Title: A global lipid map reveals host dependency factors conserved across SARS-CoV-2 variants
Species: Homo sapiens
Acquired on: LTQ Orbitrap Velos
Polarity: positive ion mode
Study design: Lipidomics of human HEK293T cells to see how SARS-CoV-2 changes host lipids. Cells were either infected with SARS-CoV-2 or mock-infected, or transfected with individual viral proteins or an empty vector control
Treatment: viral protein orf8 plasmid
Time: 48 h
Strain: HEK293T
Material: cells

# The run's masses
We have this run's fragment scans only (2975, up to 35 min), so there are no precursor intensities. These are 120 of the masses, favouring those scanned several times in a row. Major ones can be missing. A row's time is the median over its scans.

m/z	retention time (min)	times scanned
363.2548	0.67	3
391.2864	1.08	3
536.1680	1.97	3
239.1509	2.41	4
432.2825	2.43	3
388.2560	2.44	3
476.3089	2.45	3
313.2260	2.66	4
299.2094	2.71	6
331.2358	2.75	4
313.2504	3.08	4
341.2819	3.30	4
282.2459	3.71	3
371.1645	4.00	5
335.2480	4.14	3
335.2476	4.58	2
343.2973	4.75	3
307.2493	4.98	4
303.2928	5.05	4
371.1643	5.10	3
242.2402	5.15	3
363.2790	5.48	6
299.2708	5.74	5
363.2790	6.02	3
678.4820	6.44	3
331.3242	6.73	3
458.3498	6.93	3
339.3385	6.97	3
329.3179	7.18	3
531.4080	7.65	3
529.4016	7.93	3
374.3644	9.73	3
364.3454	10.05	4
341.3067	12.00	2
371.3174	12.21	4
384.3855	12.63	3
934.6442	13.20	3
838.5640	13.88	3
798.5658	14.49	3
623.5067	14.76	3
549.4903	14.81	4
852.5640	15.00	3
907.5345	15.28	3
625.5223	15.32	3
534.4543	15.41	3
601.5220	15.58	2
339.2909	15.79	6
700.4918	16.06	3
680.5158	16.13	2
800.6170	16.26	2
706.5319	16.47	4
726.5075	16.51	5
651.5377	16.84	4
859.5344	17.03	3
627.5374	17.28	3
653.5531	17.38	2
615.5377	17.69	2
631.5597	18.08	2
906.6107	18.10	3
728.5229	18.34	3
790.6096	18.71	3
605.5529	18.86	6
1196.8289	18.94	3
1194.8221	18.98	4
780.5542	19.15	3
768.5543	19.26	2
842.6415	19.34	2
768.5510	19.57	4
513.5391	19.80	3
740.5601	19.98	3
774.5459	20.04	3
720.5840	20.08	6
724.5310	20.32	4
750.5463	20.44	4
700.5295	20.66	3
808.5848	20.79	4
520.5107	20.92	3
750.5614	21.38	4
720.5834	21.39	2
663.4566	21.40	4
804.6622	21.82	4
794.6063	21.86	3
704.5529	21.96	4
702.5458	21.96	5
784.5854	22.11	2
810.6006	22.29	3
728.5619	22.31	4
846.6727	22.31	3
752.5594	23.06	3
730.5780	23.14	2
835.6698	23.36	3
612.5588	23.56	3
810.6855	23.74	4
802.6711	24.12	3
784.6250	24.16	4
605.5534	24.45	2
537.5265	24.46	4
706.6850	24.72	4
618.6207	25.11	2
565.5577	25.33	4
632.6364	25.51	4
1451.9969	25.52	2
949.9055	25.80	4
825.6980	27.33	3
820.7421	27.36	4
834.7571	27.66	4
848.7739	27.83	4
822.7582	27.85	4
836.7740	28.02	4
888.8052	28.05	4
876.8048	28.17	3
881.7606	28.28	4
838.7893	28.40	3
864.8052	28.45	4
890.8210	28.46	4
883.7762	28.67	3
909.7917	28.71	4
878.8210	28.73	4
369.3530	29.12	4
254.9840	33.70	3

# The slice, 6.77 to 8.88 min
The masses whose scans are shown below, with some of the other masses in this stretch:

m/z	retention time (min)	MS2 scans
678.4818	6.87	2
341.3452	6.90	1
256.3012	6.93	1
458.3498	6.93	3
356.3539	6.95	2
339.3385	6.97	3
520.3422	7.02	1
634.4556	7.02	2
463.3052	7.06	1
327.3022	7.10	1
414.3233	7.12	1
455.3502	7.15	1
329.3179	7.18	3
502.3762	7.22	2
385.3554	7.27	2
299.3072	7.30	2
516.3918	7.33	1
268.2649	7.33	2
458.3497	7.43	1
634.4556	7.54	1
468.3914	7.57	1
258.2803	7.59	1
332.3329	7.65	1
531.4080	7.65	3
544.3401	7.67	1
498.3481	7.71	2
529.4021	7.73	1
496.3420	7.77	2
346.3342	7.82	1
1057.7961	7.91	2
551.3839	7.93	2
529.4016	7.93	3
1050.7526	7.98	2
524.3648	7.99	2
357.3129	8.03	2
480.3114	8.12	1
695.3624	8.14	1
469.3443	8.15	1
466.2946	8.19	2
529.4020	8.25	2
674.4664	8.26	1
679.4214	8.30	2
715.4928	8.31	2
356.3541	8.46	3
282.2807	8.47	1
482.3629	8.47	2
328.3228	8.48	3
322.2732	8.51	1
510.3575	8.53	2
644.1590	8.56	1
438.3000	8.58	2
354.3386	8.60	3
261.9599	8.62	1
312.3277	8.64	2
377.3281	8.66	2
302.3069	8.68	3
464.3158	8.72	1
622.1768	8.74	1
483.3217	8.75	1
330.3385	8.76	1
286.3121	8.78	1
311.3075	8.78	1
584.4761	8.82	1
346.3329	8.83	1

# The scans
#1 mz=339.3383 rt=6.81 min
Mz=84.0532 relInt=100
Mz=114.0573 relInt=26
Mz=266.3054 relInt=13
The ion is C21H43N2O+. This scan alone may not settle the call. Some main peaks are unassigned, so the spectrum may be mixed.

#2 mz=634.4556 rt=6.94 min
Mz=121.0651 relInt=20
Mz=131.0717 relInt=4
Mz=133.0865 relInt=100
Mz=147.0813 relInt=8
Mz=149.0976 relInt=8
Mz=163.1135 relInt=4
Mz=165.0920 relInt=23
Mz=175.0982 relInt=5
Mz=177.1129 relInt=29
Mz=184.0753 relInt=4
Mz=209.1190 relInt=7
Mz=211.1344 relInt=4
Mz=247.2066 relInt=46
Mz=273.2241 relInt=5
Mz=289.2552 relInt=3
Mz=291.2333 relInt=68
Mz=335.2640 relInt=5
[M+NH4]+ of C33H60O10: Nonoxynol-9, CCCCCCCCCc1ccc(OCCOCCOCCOCCOCCOCCOCCOCCOCCO)cc1, or an isomer much like it. (p = 0.99). Likely class: Phenol ethers.
Peak assignments:
- 121.0651 C8H9O+
- 131.0717 C6H11O3+
- 133.0865 C6H13O3+
- 147.0813 C10H11O+
- 149.0976 C10H13O+
- 165.0920 C10H13O2+
- 175.0982 C8H15O4+
- 177.1129 C8H17O4+
- 209.1190 C12H17O3+
- 247.2066 C17H27O+
- 291.2333 C19H31O2+
Possible structures for C33H60O10 [M+NH4]+ (probability):
- Nonoxynol-9, CCCCCCCCCc1ccc(OCCOCCOCCOCCOCCOCCOCCOCCOCCO)cc1: 0.38
- CCC(C)CC(C)(CC)c1ccc(OCCOCCOCCOCCOCCOCCOCCOCCOCCO)cc1: 0.06
- CCC(C)CCC(CC)c1ccc(OCCOCCOCCOCCOCCOCCOCCOCCOCCO)cc1: 0.05
- CCCCCCC(C)(C)c1ccc(OCCOCCOCCOCCOCCOCCOCCOCCOCCO)cc1: 0.04
- none of these: 0.47

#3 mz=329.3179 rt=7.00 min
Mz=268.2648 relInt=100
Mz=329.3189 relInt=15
The ion is C19H41N2O2+. This scan alone may not settle the call. (p = 0.94).
Peak assignments:
- 268.2648 C17H34NO+
- 329.3189 C19H41N2O2+ (precursor)

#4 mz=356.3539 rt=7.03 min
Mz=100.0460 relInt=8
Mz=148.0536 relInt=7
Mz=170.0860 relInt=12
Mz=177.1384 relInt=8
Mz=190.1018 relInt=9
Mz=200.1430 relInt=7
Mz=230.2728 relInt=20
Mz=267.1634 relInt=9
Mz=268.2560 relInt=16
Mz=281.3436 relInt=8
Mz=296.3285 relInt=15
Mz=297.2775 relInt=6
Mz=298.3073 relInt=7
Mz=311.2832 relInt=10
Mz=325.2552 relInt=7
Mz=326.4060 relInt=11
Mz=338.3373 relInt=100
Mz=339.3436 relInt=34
Tentative composition C22H46NO2+. Some main peaks are unassigned, so the spectrum may be mixed.

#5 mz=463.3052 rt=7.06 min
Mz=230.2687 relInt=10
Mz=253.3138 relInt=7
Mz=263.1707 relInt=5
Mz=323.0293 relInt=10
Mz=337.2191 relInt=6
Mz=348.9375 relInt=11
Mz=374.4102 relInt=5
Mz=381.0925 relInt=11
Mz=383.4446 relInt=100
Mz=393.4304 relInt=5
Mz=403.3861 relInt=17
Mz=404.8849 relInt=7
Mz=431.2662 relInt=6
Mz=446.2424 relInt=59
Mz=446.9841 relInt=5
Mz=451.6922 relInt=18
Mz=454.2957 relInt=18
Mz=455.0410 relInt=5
The ion is C25H44NaO6+. This ion alone may not settle the call. Some main peaks are unassigned, so the spectrum may be mixed.

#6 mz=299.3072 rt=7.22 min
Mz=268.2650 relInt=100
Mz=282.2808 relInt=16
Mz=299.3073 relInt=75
Likely formula C18H38N2O ([M+H]+, ion C18H39N2O+). (p = 1.00).
Peak assignments:
- 268.2650 C17H34NO+
- 282.2808 C18H36NO+
- 299.3073 C18H39N2O+ (precursor)
Possible structures for C18H38N2O [M+H]+ (probability):
- N-[3-(methylamino)propyl]tetradecanamide, CCCCCCCCCCCCCC(=O)NCCCNC: 0.39
- none of these: 0.61

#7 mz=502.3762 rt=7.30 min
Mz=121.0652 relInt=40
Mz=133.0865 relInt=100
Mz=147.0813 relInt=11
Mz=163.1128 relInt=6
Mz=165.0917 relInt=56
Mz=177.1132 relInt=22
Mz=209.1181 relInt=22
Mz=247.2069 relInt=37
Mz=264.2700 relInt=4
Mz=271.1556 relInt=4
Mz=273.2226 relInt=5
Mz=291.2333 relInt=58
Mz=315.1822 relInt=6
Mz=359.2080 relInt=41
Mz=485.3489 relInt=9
The ion is C27H52NO7+. (p = 1.00).
Peak assignments:
- 121.0652 C8H9O+
- 147.0813 C10H11O+
- 163.1128 C11H15O+
- 165.0917 C10H13O2+
- 209.1181 C12H17O3+
- 247.2069 C17H27O+
- 264.2700 C18H34N+
- 273.2226 C19H29O+
- 315.1822 C16H27O6+
- 359.2080 C18H31O7+
- 485.3489 C27H49O7+

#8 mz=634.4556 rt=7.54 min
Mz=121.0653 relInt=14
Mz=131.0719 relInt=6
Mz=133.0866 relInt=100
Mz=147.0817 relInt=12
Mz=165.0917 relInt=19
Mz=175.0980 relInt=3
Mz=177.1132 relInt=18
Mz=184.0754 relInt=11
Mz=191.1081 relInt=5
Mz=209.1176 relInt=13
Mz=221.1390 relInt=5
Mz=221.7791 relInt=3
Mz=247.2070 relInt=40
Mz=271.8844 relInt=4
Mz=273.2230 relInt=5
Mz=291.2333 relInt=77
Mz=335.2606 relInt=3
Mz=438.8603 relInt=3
[M+NH4]+ of C33H60O10: Nonoxynol-9, CCCCCCCCCc1ccc(OCCOCCOCCOCCOCCOCCOCCOCCOCCO)cc1, or an isomer much like it. (p = 0.99). Likely class: Phenol ethers.
Peak assignments:
- 121.0653 C8H9O+
- 133.0866 C6H13O3+
- 147.0817 C10H11O+
- 165.0917 C10H13O2+
- 177.1132 C8H17O4+
- 191.1081 C12H15O2+
- 209.1176 C12H17O3+
- 221.1390 C10H21O5+
- 247.2070 C17H27O+
- 273.2230 C19H29O+
- 291.2333 C19H31O2+
Possible structures for C33H60O10 [M+NH4]+ (probability):
- Nonoxynol-9, CCCCCCCCCc1ccc(OCCOCCOCCOCCOCCOCCOCCOCCOCCO)cc1: 0.37
- CCC(C)CC(C)(CC)c1ccc(OCCOCCOCCOCCOCCOCCOCCOCCOCCO)cc1: 0.06
- CCC(C)CCC(CC)c1ccc(OCCOCCOCCOCCOCCOCCOCCOCCOCCO)cc1: 0.05
- CCCCCCC(C)(C)c1ccc(OCCOCCOCCOCCOCCOCCOCCOCCOCCO)cc1: 0.04
- none of these: 0.48

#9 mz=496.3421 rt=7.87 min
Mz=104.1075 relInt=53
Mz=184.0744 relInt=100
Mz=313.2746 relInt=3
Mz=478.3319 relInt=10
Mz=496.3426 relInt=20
LPC 16:0, C24H50NO7P, [M+H]+; lysophosphatidylcholine by its class-specific fragments.
Peak assignments:
- 104.1075 C5H14NO+
- 184.0744 C5H15NO4P+
- 478.3319 C24H49NO6P+
- 496.3426 C24H51NO7P+ (precursor)

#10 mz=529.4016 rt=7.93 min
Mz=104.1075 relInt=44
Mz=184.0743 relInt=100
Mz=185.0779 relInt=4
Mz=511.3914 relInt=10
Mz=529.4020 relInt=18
The ion is best explained as C32H53N2O4+.
Peak assignments:
- 104.1075 C5H14NO+
- 511.3914 C32H51N2O3+
- 529.4020 C32H53N2O4+ (precursor)

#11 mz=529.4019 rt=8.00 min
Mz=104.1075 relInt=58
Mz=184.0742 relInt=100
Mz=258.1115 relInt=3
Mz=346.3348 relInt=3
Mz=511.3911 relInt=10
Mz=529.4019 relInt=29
Formula only (level 4): ion C32H53N2O4+; adduct uncertain.
Peak assignments:
- 104.1075 C5H14NO+
- 511.3911 C32H51N2O3+
- 529.4019 C32H53N2O4+ (precursor)

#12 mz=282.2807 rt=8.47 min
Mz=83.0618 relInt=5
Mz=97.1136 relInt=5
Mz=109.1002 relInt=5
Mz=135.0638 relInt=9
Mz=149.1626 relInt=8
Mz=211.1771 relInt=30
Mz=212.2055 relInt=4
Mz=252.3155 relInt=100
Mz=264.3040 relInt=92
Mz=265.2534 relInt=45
Tentative composition C18H36NO+. Some main peaks are unassigned, so the spectrum may be mixed.

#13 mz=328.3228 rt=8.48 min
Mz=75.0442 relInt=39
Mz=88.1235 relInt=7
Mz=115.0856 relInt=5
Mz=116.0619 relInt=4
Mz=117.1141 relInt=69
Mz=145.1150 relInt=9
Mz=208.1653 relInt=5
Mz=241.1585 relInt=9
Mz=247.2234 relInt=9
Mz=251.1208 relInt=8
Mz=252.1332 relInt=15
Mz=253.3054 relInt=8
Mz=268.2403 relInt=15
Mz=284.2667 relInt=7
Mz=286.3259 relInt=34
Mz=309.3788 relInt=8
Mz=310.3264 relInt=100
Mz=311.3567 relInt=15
Tentative composition C20H42NO2+. Some main peaks are unassigned, so the spectrum may be mixed.

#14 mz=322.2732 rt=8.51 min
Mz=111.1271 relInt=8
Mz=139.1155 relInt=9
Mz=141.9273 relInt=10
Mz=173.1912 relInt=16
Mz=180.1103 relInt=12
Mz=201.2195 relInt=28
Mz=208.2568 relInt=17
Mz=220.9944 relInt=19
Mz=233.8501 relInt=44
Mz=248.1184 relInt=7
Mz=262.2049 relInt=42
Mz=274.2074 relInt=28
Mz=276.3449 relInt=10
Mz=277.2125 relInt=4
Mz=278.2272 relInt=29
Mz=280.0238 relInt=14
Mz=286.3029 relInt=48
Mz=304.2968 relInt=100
The ion is C18H37NNaO2+. This ion alone may not settle the call. Some main peaks are unassigned, so the spectrum may be mixed.

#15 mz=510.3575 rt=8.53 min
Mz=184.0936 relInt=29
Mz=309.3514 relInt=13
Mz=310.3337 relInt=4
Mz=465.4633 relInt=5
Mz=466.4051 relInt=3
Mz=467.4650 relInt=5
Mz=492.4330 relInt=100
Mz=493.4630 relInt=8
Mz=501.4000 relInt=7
Tentative composition C25H53NO7P+. Some main peaks are unassigned, so the spectrum may be mixed.

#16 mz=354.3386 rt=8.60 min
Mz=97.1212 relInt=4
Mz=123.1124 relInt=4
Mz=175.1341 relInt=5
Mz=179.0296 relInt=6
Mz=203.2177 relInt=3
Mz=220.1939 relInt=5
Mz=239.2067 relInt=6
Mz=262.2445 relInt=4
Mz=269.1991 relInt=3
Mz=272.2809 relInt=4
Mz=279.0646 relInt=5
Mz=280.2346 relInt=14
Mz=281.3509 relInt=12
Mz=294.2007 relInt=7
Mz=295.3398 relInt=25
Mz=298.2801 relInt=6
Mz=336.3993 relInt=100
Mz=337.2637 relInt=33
Tentative composition C22H44NO2+. This scan alone may not settle the call. Some main peaks are unassigned, so the spectrum may be mixed.

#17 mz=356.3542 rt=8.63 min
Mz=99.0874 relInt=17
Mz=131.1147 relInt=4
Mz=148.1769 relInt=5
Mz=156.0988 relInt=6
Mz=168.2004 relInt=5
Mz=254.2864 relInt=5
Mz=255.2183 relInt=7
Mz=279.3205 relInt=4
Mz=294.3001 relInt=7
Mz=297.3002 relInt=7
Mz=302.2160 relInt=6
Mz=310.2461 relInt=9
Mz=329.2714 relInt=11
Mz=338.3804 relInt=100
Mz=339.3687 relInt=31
Tentative composition C22H46NO2+. Some main peaks are unassigned, so the spectrum may be mixed.

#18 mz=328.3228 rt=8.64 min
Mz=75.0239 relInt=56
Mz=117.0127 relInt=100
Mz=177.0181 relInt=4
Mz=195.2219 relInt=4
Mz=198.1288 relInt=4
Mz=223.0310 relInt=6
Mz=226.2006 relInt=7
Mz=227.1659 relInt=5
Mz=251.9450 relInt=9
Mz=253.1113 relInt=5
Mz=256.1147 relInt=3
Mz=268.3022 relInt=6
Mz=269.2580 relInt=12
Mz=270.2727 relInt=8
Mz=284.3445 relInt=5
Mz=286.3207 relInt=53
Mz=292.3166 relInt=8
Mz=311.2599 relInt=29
The ion is C20H42NO2+. This scan alone may not settle the call. Some main peaks are unassigned, so the spectrum may be mixed.

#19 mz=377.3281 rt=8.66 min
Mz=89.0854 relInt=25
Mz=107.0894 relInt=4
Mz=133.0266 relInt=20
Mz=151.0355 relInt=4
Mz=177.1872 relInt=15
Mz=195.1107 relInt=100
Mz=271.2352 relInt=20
The ion is C21H45O5+. This scan alone may not settle the call. Some main peaks are unassigned, so the spectrum may be mixed.

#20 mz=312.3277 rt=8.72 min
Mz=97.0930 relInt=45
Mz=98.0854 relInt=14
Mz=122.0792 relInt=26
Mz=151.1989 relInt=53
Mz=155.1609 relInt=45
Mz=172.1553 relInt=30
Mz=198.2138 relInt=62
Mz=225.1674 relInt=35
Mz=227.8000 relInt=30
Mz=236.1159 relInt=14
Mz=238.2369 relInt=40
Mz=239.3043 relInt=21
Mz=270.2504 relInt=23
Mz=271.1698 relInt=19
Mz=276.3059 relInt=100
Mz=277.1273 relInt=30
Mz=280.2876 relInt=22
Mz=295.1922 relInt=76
Tentative composition C20H42NO+. This scan alone may not settle the call. Some main peaks are unassigned, so the spectrum may be mixed.

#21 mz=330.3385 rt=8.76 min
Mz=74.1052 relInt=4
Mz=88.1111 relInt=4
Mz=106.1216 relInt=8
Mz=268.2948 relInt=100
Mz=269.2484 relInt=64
Tentative composition C20H44NO2+. Some main peaks are unassigned, so the spectrum may be mixed.

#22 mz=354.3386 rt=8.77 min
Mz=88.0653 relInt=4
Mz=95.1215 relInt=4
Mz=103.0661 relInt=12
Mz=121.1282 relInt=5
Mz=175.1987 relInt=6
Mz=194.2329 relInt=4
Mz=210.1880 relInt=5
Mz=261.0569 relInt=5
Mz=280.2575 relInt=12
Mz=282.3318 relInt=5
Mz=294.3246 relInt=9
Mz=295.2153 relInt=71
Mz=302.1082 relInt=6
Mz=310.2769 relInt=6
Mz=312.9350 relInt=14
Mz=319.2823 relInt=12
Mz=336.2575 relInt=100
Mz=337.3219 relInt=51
Tentative composition C22H44NO2+. This scan alone may not settle the call. Some main peaks are unassigned, so the spectrum may be mixed.

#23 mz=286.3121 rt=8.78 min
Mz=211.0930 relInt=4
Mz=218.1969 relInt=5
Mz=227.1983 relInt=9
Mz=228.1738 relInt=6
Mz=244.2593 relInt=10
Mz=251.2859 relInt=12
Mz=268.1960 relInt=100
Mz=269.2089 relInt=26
Tentative composition C18H40NO+. This scan alone may not settle the call. Some main peaks are unassigned, so the spectrum may be mixed.

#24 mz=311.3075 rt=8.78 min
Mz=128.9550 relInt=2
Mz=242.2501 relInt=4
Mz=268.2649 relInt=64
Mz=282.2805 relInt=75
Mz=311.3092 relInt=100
Ranked ion formulas (unconfirmed): C19H39N2O+ 0.56. If right, neutral C19H38N2O, [M+H]+. Assuming C19H39N2O+: assigned ions: 282.2805 C18H36NO+, 268.2649 C17H34NO+.

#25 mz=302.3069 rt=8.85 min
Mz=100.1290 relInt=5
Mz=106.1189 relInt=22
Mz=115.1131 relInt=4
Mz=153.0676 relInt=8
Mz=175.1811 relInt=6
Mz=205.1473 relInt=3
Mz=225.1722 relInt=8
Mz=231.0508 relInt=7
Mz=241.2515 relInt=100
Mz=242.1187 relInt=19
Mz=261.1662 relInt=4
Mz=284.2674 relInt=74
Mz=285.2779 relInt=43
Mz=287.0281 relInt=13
The ion is C18H40NO2+.

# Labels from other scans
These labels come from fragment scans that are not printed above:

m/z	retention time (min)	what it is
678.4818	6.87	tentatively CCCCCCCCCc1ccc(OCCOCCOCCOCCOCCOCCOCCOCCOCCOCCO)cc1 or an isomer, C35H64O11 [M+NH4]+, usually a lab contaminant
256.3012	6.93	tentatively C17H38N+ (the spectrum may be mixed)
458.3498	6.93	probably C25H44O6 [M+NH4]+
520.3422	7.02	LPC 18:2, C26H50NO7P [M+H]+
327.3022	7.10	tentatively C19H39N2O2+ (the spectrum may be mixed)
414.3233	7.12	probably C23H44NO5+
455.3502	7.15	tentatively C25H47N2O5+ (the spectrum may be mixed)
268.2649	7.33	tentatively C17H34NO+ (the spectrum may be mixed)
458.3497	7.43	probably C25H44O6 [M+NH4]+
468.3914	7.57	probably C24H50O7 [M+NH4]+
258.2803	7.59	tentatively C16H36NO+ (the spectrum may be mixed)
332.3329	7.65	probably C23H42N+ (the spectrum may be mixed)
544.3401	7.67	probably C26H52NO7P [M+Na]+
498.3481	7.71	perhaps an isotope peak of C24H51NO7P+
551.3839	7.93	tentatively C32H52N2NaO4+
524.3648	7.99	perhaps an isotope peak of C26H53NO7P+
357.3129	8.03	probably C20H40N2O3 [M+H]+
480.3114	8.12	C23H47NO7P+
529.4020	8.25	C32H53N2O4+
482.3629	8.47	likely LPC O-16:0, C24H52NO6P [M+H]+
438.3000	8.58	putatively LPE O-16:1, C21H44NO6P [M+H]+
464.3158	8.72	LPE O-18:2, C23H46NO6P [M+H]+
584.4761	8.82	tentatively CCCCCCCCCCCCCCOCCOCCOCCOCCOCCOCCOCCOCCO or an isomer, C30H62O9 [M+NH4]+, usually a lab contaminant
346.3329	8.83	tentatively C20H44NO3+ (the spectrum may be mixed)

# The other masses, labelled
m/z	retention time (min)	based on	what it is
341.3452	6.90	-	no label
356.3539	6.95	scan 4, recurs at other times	tentatively C22H46NO2+ (the spectrum may be mixed) (perhaps background, or a peak's tail)
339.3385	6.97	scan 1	probably C21H43N2O+ (the spectrum may be mixed)
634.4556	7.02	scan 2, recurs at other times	Nonoxynol-9 or an isomer, C33H60O10 [M+NH4]+, usually a lab contaminant (perhaps background, or a peak's tail)
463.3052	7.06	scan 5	probably C25H44NaO6+ (the spectrum may be mixed)
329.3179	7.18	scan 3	probably C19H41N2O2+
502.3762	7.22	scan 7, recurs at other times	C27H52NO7+ (perhaps background, or a peak's tail)
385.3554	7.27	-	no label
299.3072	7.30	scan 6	probably C18H38N2O [M+H]+
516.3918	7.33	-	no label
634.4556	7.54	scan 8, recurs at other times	Nonoxynol-9 or an isomer, C33H60O10 [M+NH4]+, usually a lab contaminant (perhaps background, or a peak's tail)
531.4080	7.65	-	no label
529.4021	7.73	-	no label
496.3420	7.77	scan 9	LPC 16:0, C24H50NO7P [M+H]+
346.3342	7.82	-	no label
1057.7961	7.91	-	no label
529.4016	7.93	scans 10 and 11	C32H53N2O4+
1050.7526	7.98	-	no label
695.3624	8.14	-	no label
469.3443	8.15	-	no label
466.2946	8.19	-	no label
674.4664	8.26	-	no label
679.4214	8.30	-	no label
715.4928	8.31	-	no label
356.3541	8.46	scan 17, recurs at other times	tentatively C22H46NO2+ (the spectrum may be mixed) (perhaps background, or a peak's tail)
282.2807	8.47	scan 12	tentatively C18H36NO+ (the spectrum may be mixed)
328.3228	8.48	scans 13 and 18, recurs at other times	tentatively C20H42NO2+ (the spectrum may be mixed) (perhaps background, or a peak's tail)
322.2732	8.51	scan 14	probably C18H37NNaO2+ (the spectrum may be mixed)
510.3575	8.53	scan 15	tentatively C25H53NO7P+ (the spectrum may be mixed)
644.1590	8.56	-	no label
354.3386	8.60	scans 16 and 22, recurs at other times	tentatively C22H44NO2+ (the spectrum may be mixed) (perhaps background, or a peak's tail)
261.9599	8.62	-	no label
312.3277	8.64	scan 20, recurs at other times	tentatively C20H42NO+ (the spectrum may be mixed) (perhaps background, or a peak's tail)
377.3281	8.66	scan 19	probably C21H45O5+ (the spectrum may be mixed)
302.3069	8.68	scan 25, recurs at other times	probably C18H40NO2+ (perhaps background, or a peak's tail)
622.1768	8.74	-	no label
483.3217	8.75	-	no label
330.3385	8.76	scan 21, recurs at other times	tentatively C20H44NO2+ (the spectrum may be mixed) (perhaps background, or a peak's tail)
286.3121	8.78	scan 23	tentatively C18H40NO+ (the spectrum may be mixed)
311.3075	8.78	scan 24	no label